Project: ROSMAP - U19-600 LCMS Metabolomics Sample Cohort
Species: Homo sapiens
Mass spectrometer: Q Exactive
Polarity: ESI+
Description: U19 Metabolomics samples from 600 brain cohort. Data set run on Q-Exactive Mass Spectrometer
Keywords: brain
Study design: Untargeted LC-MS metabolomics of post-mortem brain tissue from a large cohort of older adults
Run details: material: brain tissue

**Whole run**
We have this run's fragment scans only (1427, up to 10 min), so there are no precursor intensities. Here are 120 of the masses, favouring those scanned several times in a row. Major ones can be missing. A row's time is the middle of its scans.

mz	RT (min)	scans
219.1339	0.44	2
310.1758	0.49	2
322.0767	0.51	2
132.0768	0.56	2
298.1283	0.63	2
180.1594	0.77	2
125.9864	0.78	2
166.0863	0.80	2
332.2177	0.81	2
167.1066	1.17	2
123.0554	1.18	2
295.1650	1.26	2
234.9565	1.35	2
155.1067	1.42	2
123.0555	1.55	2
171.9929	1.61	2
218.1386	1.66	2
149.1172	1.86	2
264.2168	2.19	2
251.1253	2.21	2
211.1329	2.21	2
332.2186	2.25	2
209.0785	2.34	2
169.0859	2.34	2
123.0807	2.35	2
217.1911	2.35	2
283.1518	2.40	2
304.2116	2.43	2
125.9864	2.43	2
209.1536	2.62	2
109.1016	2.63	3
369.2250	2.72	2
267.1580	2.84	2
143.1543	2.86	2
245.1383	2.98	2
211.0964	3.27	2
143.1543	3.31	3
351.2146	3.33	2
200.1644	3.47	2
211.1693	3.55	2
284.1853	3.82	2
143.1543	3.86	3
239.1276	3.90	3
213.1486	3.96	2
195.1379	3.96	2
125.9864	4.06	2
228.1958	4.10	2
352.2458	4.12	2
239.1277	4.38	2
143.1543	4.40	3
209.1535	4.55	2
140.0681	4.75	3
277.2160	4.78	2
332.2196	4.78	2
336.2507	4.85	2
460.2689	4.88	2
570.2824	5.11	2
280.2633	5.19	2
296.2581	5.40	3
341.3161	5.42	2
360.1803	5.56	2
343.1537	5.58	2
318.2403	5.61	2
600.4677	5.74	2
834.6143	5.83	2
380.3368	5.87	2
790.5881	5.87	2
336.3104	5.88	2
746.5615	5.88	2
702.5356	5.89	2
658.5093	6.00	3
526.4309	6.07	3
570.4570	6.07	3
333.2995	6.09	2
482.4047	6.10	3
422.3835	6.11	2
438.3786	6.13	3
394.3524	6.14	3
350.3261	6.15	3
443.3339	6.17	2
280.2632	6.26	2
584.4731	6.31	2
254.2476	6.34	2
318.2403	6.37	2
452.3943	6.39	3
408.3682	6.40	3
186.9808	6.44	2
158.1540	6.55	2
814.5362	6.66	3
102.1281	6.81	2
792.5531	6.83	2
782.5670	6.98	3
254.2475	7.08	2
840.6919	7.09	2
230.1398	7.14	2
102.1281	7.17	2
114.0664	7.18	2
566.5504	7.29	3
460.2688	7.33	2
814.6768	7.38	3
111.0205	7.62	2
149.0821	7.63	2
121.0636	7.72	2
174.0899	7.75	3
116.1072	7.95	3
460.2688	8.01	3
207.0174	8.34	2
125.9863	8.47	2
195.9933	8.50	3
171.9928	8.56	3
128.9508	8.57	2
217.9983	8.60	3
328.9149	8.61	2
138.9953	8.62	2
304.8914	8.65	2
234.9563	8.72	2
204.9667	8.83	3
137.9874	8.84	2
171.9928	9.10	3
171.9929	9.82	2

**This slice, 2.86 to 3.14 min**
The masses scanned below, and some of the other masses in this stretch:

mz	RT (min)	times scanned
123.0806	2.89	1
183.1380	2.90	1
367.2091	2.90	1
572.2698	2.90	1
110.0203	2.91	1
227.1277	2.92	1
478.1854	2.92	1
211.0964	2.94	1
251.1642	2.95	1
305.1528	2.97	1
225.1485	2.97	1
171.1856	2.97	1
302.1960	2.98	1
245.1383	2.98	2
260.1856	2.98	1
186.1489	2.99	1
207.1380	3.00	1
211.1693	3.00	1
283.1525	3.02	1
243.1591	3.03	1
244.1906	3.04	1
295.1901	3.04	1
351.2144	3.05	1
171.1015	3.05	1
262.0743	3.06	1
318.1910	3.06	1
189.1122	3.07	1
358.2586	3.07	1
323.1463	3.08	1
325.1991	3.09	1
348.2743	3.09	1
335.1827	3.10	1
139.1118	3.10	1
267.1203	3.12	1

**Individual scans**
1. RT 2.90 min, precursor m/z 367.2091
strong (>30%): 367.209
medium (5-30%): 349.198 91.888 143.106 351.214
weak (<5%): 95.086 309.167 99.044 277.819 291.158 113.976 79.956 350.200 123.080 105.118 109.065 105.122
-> Ion formula probably C18H32NaO6+. Estimated probability 0.75.
Assigned peaks: m/z 367.209 C18H32NaO6+ (precursor); m/z 349.198 C18H30NaO5+ (loss of H2O); m/z 309.167 C15H26NaO5+ (loss of C3H6O); m/z 143.106 C8H15O2+; m/z 123.080 C8H11O+; m/z 109.065 C7H9O+; m/z 99.044 C5H7O2+; m/z 95.086 C7H11+

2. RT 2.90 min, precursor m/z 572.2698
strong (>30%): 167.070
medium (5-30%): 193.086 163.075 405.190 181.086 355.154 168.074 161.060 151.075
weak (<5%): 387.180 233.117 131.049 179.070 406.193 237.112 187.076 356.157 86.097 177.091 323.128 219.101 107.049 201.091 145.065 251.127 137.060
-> [M+NH4]+ of C27H38O12; a weak lead is Ssioriside, COc1cc(CC(CO)C(COC2OCC(O)C(O)C2O)Cc2cc(OC)c(O)c(OC)c2)cc(OC)c1O or something close to it. Estimated probability 0.69. Likely class: Lignan glycosides.
Assigned peaks: m/z 405.190 C22H29O7+; m/z 233.117 C14H17O3+; m/z 193.086 C11H13O3+; m/z 181.086 C10H13O3+; m/z 179.070 C10H11O3+; m/z 167.070 C9H11O3+; m/z 163.075 C10H11O2+; m/z 161.060 C10H9O2+; m/z 151.075 C9H11O2+; m/z 131.049 C9H7O+

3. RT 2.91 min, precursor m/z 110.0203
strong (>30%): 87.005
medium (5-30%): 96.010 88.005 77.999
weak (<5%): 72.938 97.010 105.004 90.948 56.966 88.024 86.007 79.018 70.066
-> Reads as inorganic or metal-containing ion. A better scan would help confirm this. Estimated probability 0.89.

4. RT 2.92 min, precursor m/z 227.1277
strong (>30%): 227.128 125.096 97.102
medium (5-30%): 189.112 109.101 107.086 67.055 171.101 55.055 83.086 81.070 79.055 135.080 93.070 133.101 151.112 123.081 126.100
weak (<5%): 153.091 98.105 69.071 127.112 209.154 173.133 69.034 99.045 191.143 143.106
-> The ion is C12H19O4+. Possibly formed in the source. Estimated probability 1.00.
Assigned peaks: m/z 227.128 C12H19O4+ (precursor); m/z 189.112 C9H17O4+ (loss of C3H2); m/z 171.101 C9H15O3+ (loss of C3H4O); m/z 153.091 C9H13O2+ (loss of C3H6O2); m/z 151.112 C10H15O+ (loss of C2H4O3); m/z 143.106 C8H15O2+ (loss of C4H4O2); m/z 135.080 C9H11O+ (loss of C3H8O3); m/z 133.101 C10H13+ (loss of C2H6O4); m/z 127.112 C8H15O+; m/z 125.096 C8H13O+; m/z 123.081 C8H11O+; m/z 109.101 C8H13+; m/z 107.086 C8H11+; m/z 99.045 C5H7O2+; m/z 97.102 C7H13+; m/z 93.070 C7H9+; m/z 83.086 C6H11+; m/z 81.070 C6H9+; m/z 79.055 C6H7+; m/z 69.071 C5H9+; m/z 69.034 C4H5O+; m/z 67.055 C5H7+; m/z 55.055 C4H7+

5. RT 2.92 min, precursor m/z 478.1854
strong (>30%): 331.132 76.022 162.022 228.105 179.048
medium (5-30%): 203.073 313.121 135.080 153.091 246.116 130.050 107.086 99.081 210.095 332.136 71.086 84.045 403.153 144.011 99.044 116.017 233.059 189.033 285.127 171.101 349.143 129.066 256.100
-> Ion C19H32N3O9S+, likely [M+H]+ of C19H31N3O9S; structure open. Estimated probability 0.98. Likely class: Carboxylic acids and derivatives.
Assigned peaks: m/z 403.153 C17H27N2O7S+ (loss of C2H5NO2); m/z 349.143 C14H25N2O6S+; m/z 331.132 C14H23N2O5S+; m/z 313.121 C14H21N2O4S+; m/z 285.127 C13H21N2O3S+; m/z 256.100 C12H18NO3S+; m/z 246.116 C11H20NO3S+; m/z 233.059 C8H13N2O4S+; m/z 228.105 C11H18NO2S+; m/z 210.095 C11H16NOS+; m/z 203.073 C9H15O3S+; m/z 189.033 C6H9N2O3S+; m/z 171.101 C9H15O3+; m/z 162.022 C5H8NO3S+; m/z 153.091 C9H13O2+; m/z 144.011 C5H6NO2S+; m/z 135.080 C9H11O+; m/z 130.050 C5H8NO3+; m/z 129.066 C5H9N2O2+; m/z 116.017 C4H6NOS+; m/z 107.086 C8H11+; m/z 99.081 C6H11O+; m/z 99.044 C5H7O2+; m/z 84.045 C4H6NO+; m/z 76.022 C2H6NS+; m/z 71.086 C5H11+
Ranked candidates for C19H31N3O9S [M+H]+: CCCCCC(=O)C(CC(=O)O)SCC(NC(=O)CCC(N)C(=O)O)C(=O)NCC(=O)O (in silico) (5%); NC(CCC(=O)NC(CSC1CC(=O)OC1CCCCCO)C(=O)NCC(=O)O)C(=O)O (in silico) (4%); CCCCCC(=O)CC(SCC(NC(=O)CCC(N)C(=O)O)C(=O)NCC(=O)O)C(=O)O (in silico) (3%); not listed (88%)

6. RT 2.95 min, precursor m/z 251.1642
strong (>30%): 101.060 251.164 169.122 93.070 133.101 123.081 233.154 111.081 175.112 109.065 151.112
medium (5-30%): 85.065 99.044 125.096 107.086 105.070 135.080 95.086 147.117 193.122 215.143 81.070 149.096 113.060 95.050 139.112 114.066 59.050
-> The ion is C15H23O3+. Estimated probability 1.00.
Assigned peaks: m/z 251.164 C15H23O3+ (precursor); m/z 233.154 C15H21O2+ (loss of H2O); m/z 215.143 C15H19O+ (loss of 2 H2O); m/z 193.122 C12H17O2+ (loss of C3H6O); m/z 175.112 C12H15O+ (loss of C3H8O2); m/z 169.122 C10H17O2+ (loss of C5H6O); m/z 151.112 C10H15O+; m/z 149.096 C10H13O+; m/z 147.117 C11H15+; m/z 139.112 C9H15O+; m/z 135.080 C9H11O+; m/z 133.101 C10H13+; m/z 125.096 C8H13O+; m/z 123.081 C8H11O+; m/z 113.060 C6H9O2+; m/z 111.081 C7H11O+; m/z 109.065 C7H9O+; m/z 107.086 C8H11+; m/z 105.070 C8H9+; m/z 101.060 C5H9O2+; m/z 99.044 C5H7O2+; m/z 95.086 C7H11+; m/z 95.050 C6H7O+; m/z 93.070 C7H9+; m/z 85.065 C5H9O+; m/z 81.070 C6H9+; m/z 59.050 C3H7O+

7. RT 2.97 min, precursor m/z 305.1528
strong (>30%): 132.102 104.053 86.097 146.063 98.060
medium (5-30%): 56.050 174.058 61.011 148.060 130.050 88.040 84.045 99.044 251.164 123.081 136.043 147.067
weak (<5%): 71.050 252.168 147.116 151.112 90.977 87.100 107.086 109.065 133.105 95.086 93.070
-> Ion C13H25N2O4S+, likely [M+H]+ of C13H24N2O4S; structure open. Estimated probability 0.99. Likely class: Carboxylic acids and derivatives.
Assigned peaks: m/z 174.058 C7H12NO2S+; m/z 151.112 C10H15O+; m/z 148.060 C5H10NO4+; m/z 147.116 C11H15+; m/z 146.063 C6H12NOS+; m/z 136.043 C4H10NO2S+; m/z 132.102 C6H14NO2+; m/z 130.050 C5H8NO3+; m/z 123.081 C8H11O+; m/z 109.065 C7H9O+; m/z 107.086 C8H11+; m/z 104.053 C4H10NS+; m/z 99.044 C5H7O2+; m/z 98.060 C5H8NO+; m/z 88.040 C3H6NO2+; m/z 86.097 C5H12N+; m/z 84.045 C4H6NO+; m/z 71.050 C4H7O+; m/z 61.011 C2H5S+; m/z 56.050 C3H6N+
Ranked candidates for C13H24N2O4S [M+H]+: N-acetyl-methionyl-leucine, CSCCC(NC(C)=O)C(=O)NC(CC(C)C)C(=O)O (35%); N-acetyl-methionyl-isoleucine, CCC(C)C(NC(=O)C(CCSC)NC(C)=O)C(=O)O (9%); not listed (56%)

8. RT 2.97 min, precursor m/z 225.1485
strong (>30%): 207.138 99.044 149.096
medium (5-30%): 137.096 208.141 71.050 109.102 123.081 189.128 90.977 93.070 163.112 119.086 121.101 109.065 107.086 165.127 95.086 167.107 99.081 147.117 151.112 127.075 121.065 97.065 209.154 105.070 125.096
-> The ion is C13H21O3+. Estimated probability 1.00.
Assigned peaks: m/z 207.138 C13H19O2+ (loss of H2O); m/z 189.128 C13H17O+ (loss of 2 H2O); m/z 167.107 C10H15O2+ (loss of C3H6O); m/z 165.127 C11H17O+ (loss of C2H4O2); m/z 163.112 C11H15O+ (loss of C2H6O2); m/z 151.112 C10H15O+ (loss of C3H6O2); m/z 149.096 C10H13O+ (loss of C3H8O2); m/z 147.117 C11H15+ (loss of C2H6O3); m/z 137.096 C9H13O+ (loss of C4H8O2); m/z 127.075 C7H11O2+ (loss of C6H10O); m/z 125.096 C8H13O+; m/z 123.081 C8H11O+; m/z 121.101 C9H13+; m/z 121.065 C8H9O+; m/z 119.086 C9H11+; m/z 109.102 C8H13+; m/z 109.065 C7H9O+; m/z 107.086 C8H11+; m/z 105.070 C8H9+; m/z 99.081 C6H11O+; m/z 99.044 C5H7O2+; m/z 97.065 C6H9O+; m/z 95.086 C7H11+; m/z 93.070 C7H9+; m/z 71.050 C4H7O+

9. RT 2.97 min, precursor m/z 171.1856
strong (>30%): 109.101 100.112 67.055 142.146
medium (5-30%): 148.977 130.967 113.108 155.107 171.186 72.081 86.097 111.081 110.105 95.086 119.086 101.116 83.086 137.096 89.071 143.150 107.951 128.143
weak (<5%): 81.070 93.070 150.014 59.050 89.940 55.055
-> Ion C10H23N2+, likely [M+H]+ of C10H22N2; structure open. Estimated probability 0.84.
Assigned peaks: m/z 171.186 C10H23N2+ (precursor); m/z 128.143 C8H18N+ (loss of C2H5N); m/z 113.108 C6H13N2+ (loss of C4H10); m/z 100.112 C6H14N+ (loss of C4H9N); m/z 93.070 C7H9+; m/z 86.097 C5H12N+ (loss of C5H11N); m/z 83.086 C6H11+ (loss of C4H12N2); m/z 81.070 C6H9+; m/z 72.081 C4H10N+ (loss of C6H13N); m/z 67.055 C5H7+

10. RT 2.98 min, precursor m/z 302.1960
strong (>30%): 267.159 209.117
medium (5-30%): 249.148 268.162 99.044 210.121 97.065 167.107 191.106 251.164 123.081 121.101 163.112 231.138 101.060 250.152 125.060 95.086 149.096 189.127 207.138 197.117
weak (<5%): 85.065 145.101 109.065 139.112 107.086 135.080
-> Ion C15H28NO5+, likely [M+NH4]+ of C15H24O5; structure open. Estimated probability 0.97.
Assigned peaks: m/z 267.159 C15H23O4+ (loss of H2O + NH3); m/z 249.148 C15H21O3+ (loss of 2 H2O + NH3); m/z 231.138 C15H19O2+; m/z 209.117 C12H17O3+; m/z 207.138 C13H19O2+; m/z 197.117 C11H17O3+; m/z 191.106 C12H15O2+; m/z 189.127 C13H17O+; m/z 167.107 C10H15O2+; m/z 163.112 C11H15O+; m/z 149.096 C10H13O+; m/z 145.101 C11H13+; m/z 139.112 C9H15O+; m/z 135.080 C9H11O+; m/z 125.060 C7H9O2+; m/z 123.081 C8H11O+; m/z 121.101 C9H13+; m/z 109.065 C7H9O+; m/z 107.086 C8H11+; m/z 101.060 C5H9O2+; m/z 99.044 C5H7O2+; m/z 97.065 C6H9O+; m/z 95.086 C7H11+; m/z 85.065 C5H9O+

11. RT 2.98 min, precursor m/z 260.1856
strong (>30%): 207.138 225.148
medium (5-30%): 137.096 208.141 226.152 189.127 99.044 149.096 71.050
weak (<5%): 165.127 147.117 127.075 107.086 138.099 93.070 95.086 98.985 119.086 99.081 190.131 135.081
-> Ion C13H26NO4+, likely [M+NH4]+ of C13H22O4; structure open. Estimated probability 0.99.
Assigned peaks: m/z 225.148 C13H21O3+ (loss of H2O + NH3); m/z 207.138 C13H19O2+ (loss of 2 H2O + NH3); m/z 189.127 C13H17O+; m/z 165.127 C11H17O+; m/z 149.096 C10H13O+; m/z 147.117 C11H15+; m/z 137.096 C9H13O+; m/z 99.044 C5H7O2+; m/z 71.050 C4H7O+

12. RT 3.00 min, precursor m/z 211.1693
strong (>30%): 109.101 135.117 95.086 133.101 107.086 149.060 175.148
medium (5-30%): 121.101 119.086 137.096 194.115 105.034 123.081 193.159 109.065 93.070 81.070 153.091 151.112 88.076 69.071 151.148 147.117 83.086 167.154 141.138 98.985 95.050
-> The ion is C13H23O2+. Estimated probability 1.00.
Assigned peaks: m/z 193.159 C13H21O+ (loss of H2O); m/z 175.148 C13H19+ (loss of 2 H2O); m/z 153.091 C9H13O2+ (loss of C4H10); m/z 151.148 C11H19+ (loss of C2H4O2); m/z 151.112 C10H15O+ (loss of C3H8O); m/z 147.117 C11H15+; m/z 137.096 C9H13O+ (loss of C4H10O); m/z 135.117 C10H15+ (loss of C3H8O2); m/z 133.101 C10H13+; m/z 123.081 C8H11O+ (loss of C5H12O); m/z 121.101 C9H13+ (loss of C4H10O2); m/z 109.101 C8H13+; m/z 109.065 C7H9O+; m/z 107.086 C8H11+; m/z 95.086 C7H11+; m/z 95.050 C6H7O+; m/z 93.070 C7H9+; m/z 83.086 C6H11+; m/z 81.070 C6H9+; m/z 69.071 C5H9+

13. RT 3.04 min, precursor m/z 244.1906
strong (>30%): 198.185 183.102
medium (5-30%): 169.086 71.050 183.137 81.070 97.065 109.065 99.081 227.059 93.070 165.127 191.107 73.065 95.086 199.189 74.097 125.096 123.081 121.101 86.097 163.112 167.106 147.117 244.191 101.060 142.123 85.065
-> The ion is C13H26NO3+. Estimated probability 0.99.
Assigned peaks: m/z 244.191 C13H26NO3+ (precursor); m/z 198.185 C12H24NO+ (loss of CH2O2); m/z 183.137 C11H19O2+ (loss of C2H7NO); m/z 167.106 C10H15O2+; m/z 165.127 C11H17O+; m/z 163.112 C11H15O+; m/z 147.117 C11H15+; m/z 142.123 C8H16NO+; m/z 125.096 C8H13O+; m/z 123.081 C8H11O+; m/z 121.101 C9H13+; m/z 109.065 C7H9O+; m/z 101.060 C5H9O2+; m/z 99.081 C6H11O+; m/z 97.065 C6H9O+; m/z 95.086 C7H11+; m/z 93.070 C7H9+; m/z 86.097 C5H12N+; m/z 85.065 C5H9O+; m/z 81.070 C6H9+; m/z 74.097 C4H12N+; m/z 73.065 C4H9O+; m/z 71.050 C4H7O+

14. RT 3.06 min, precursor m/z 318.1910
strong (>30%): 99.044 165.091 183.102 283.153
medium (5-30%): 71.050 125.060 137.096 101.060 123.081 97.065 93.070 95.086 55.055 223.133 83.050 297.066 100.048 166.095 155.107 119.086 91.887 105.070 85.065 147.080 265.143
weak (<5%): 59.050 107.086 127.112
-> Ion C15H28NO6+, likely [M+NH4]+ of C15H24O6; structure open. Estimated probability 0.92.
Assigned peaks: m/z 283.153 C15H23O5+ (loss of H2O + NH3); m/z 265.143 C15H21O4+ (loss of 2 H2O + NH3); m/z 223.133 C13H19O3+; m/z 183.102 C10H15O3+; m/z 165.091 C10H13O2+; m/z 155.107 C9H15O2+; m/z 147.080 C10H11O+; m/z 137.096 C9H13O+; m/z 127.112 C8H15O+; m/z 125.060 C7H9O2+; m/z 123.081 C8H11O+; m/z 119.086 C9H11+; m/z 107.086 C8H11+; m/z 105.070 C8H9+; m/z 101.060 C5H9O2+; m/z 99.044 C5H7O2+; m/z 97.065 C6H9O+; m/z 95.086 C7H11+; m/z 93.070 C7H9+; m/z 85.065 C5H9O+; m/z 83.050 C5H7O+; m/z 71.050 C4H7O+; m/z 59.050 C3H7O+; m/z 55.055 C4H7+

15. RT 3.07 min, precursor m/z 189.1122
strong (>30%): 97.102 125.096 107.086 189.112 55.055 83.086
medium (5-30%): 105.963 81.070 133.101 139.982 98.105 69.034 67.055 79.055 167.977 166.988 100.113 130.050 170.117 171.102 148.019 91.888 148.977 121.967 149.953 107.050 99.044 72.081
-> Ion C9H17O4+, likely [M+H]+ of C9H16O4; structure open. Estimated probability 0.90. Likely class: Fatty Acyls.
Assigned peaks: m/z 189.112 C9H17O4+ (precursor); m/z 171.102 C9H15O3+ (loss of H2O); m/z 125.096 C8H13O+ (loss of CH2O2 + H2O); m/z 107.086 C8H11+; m/z 107.050 C7H7O+; m/z 99.044 C5H7O2+ (loss of C4H10O2); m/z 97.102 C7H13+ (loss of C2H4O4); m/z 83.086 C6H11+; m/z 81.070 C6H9+; m/z 79.055 C6H7+; m/z 69.034 C4H5O+; m/z 67.055 C5H7+; m/z 55.055 C4H7+
Ranked candidates for C9H16O4 [M+H]+: Azelaic acid, O=C(O)CCCCCCCC(=O)O (47%); 3-ethylheptanedioic acid, CCC(CCCC(=O)O)CC(=O)O (3%); 3,4-dimethylheptanedioic acid, CC(CCC(=O)O)C(C)CC(=O)O (3%); not listed (47%)

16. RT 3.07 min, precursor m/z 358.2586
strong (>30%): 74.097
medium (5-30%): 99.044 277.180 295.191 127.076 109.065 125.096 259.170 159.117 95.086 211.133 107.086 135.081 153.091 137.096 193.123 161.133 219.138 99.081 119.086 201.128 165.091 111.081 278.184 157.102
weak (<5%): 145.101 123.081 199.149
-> Ion formula probably C19H36NO5+. Estimated probability 0.81.
Assigned peaks: m/z 295.191 C17H27O4+; m/z 277.180 C17H25O3+; m/z 259.170 C17H23O2+; m/z 211.133 C12H19O3+; m/z 193.123 C12H17O2+; m/z 165.091 C10H13O2+; m/z 161.133 C12H17+; m/z 159.117 C12H15+; m/z 157.102 C12H13+; m/z 153.091 C9H13O2+; m/z 145.101 C11H13+; m/z 137.096 C9H13O+; m/z 135.081 C9H11O+; m/z 127.076 C7H11O2+; m/z 125.096 C8H13O+; m/z 123.081 C8H11O+; m/z 119.086 C9H11+; m/z 111.081 C7H11O+; m/z 109.065 C7H9O+; m/z 107.086 C8H11+; m/z 99.081 C6H11O+; m/z 99.044 C5H7O2+; m/z 95.086 C7H11+

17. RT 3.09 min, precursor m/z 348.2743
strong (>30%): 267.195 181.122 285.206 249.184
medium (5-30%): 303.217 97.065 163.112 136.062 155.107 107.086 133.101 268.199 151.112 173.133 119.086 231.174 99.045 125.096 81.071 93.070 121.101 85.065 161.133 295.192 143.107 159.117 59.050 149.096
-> Ion C18H38NO5+, likely [M+NH4]+ of C18H34O5; structure open. Estimated probability 0.90.
Assigned peaks: m/z 303.217 C16H31O5+ (loss of C2H7N); m/z 285.206 C16H29O4+; m/z 267.195 C16H27O3+; m/z 249.184 C16H25O2+; m/z 231.174 C16H23O+; m/z 181.122 C11H17O2+; m/z 173.133 C13H17+; m/z 163.112 C11H15O+; m/z 161.133 C12H17+; m/z 159.117 C12H15+; m/z 155.107 C9H15O2+; m/z 151.112 C10H15O+; m/z 149.096 C10H13O+; m/z 143.107 C8H15O2+; m/z 133.101 C10H13+; m/z 125.096 C8H13O+; m/z 121.101 C9H13+; m/z 119.086 C9H11+; m/z 107.086 C8H11+; m/z 99.045 C5H7O2+; m/z 97.065 C6H9O+; m/z 93.070 C7H9+; m/z 85.065 C5H9O+; m/z 81.071 C6H9+; m/z 59.050 C3H7O+

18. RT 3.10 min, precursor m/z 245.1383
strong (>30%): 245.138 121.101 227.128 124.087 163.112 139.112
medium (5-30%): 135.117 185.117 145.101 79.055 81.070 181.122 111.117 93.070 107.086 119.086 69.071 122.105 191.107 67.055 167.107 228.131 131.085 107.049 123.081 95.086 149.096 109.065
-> Ion C12H21O5+, likely [M+H]+ of C12H20O5; structure open. Estimated probability 0.92.
Assigned peaks: m/z 245.138 C12H21O5+ (precursor); m/z 227.128 C12H19O4+ (loss of H2O); m/z 191.107 C12H15O2+ (loss of 3 H2O); m/z 185.117 C10H17O3+ (loss of C2H4O2); m/z 181.122 C11H17O2+ (loss of CH2O2 + H2O); m/z 167.107 C10H15O2+ (loss of C2H6O3); m/z 163.112 C11H15O+; m/z 149.096 C10H13O+; m/z 145.101 C11H13+; m/z 139.112 C9H15O+; m/z 135.117 C10H15+; m/z 131.085 C10H11+; m/z 123.081 C8H11O+; m/z 121.101 C9H13+; m/z 119.086 C9H11+; m/z 111.117 C8H15+; m/z 109.065 C7H9O+; m/z 107.086 C8H11+; m/z 107.049 C7H7O+; m/z 95.086 C7H11+; m/z 93.070 C7H9+; m/z 81.070 C6H9+; m/z 79.055 C6H7+; m/z 69.071 C5H9+; m/z 67.055 C5H7+
Ranked candidates for C12H20O5 [M+H]+: Pandangolide 1a, CC1CCCCCC(O)C(=O)C(O)CC(=O)O1 (9%); 6-[5-(carboxymethyl)oxolan-2-yl]hexanoic acid, O=C(O)CCCCCC1CCC(CC(=O)O)O1 (5%); O=C(O)CCCCCCCC1OC(=O)CC1O (3%); not listed (83%)

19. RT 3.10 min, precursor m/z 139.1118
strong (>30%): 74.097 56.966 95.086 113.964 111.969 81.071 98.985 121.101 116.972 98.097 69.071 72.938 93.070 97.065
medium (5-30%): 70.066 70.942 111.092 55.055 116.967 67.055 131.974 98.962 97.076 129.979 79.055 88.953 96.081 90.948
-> Precursor loses H2O to 121.101, C3H6 to 97.065, C2H6O to 93.070. Small ions: 121.101 C9H13+, 111.092 C6H11N2+, 98.097 C6H12N+, 97.076 C5H9N2+, 97.065 C6H9O+, 96.081 C6H10N+, 95.086 C7H11+, 93.070 C7H9+, 79.055 C6H7+. No confident formula. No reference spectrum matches.

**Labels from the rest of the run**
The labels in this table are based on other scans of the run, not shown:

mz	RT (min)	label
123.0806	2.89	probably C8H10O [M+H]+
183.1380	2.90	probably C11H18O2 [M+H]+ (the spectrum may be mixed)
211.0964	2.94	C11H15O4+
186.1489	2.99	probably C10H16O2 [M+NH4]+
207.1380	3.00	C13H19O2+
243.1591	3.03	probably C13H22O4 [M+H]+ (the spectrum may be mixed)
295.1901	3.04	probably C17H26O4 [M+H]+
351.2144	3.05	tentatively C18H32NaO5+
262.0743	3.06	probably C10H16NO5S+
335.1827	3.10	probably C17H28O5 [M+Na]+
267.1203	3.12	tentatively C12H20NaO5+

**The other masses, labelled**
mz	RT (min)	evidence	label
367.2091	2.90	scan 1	tentatively C18H32NaO6+
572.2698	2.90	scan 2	tentatively Ssioriside or an isomer, C27H38O12 [M+NH4]+
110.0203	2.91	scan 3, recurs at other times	probably an inorganic or metal-containing ion (perhaps background, or a peak's tail)
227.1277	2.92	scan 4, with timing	probably [M+H-H2O]+ of the molecule that gives 245.1383 (C12H20O5)
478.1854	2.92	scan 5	probably C19H31N3O9S [M+H]+
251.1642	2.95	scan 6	C15H23O3+
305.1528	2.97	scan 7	probably C13H24N2O4S [M+H]+
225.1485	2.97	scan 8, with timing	probably [M+H-H2O]+ of the molecule that gives 260.1856 (C13H22O4)
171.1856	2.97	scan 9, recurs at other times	probably C10H22N2 [M+H]+ (perhaps background, or a peak's tail)
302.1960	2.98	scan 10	probably C15H24O5 [M+NH4]+
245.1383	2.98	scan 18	probably C12H20O5 [M+H]+
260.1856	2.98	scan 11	probably C13H22O4 [M+NH4]+
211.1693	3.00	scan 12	C13H23O2+
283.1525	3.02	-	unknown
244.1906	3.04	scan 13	C13H26NO3+
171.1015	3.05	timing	probably [M+H-H2O]+ of the molecule that gives 189.1122 (C9H16O4)
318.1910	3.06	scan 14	probably C15H24O6 [M+NH4]+
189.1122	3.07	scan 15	probably C9H16O4 [M+H]+
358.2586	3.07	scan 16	tentatively C19H36NO5+
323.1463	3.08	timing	probably [M+Na]+ of the molecule that gives 318.1910 (C15H24O6)
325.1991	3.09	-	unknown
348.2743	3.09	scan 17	probably C18H34O5 [M+NH4]+
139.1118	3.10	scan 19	unknown

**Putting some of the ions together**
- At 2.98 min, 2 masses probably come from one molecule, C12H20O5: 245.1383 [M+H]+ and 227.1277 [M+H-H2O]+.
- At 2.98 min, 2 masses probably come from one molecule, C13H22O4: 260.1856 [M+NH4]+ and 225.1485 [M+H-H2O]+.
- At 3.06 min, 2 masses probably come from one molecule, C15H24O6: 318.1910 [M+NH4]+ and 323.1463 [M+Na]+.
- At 3.07 min, 2 masses probably come from one molecule, C9H16O4: 189.1122 [M+H]+ and 171.1015 [M+H-H2O]+.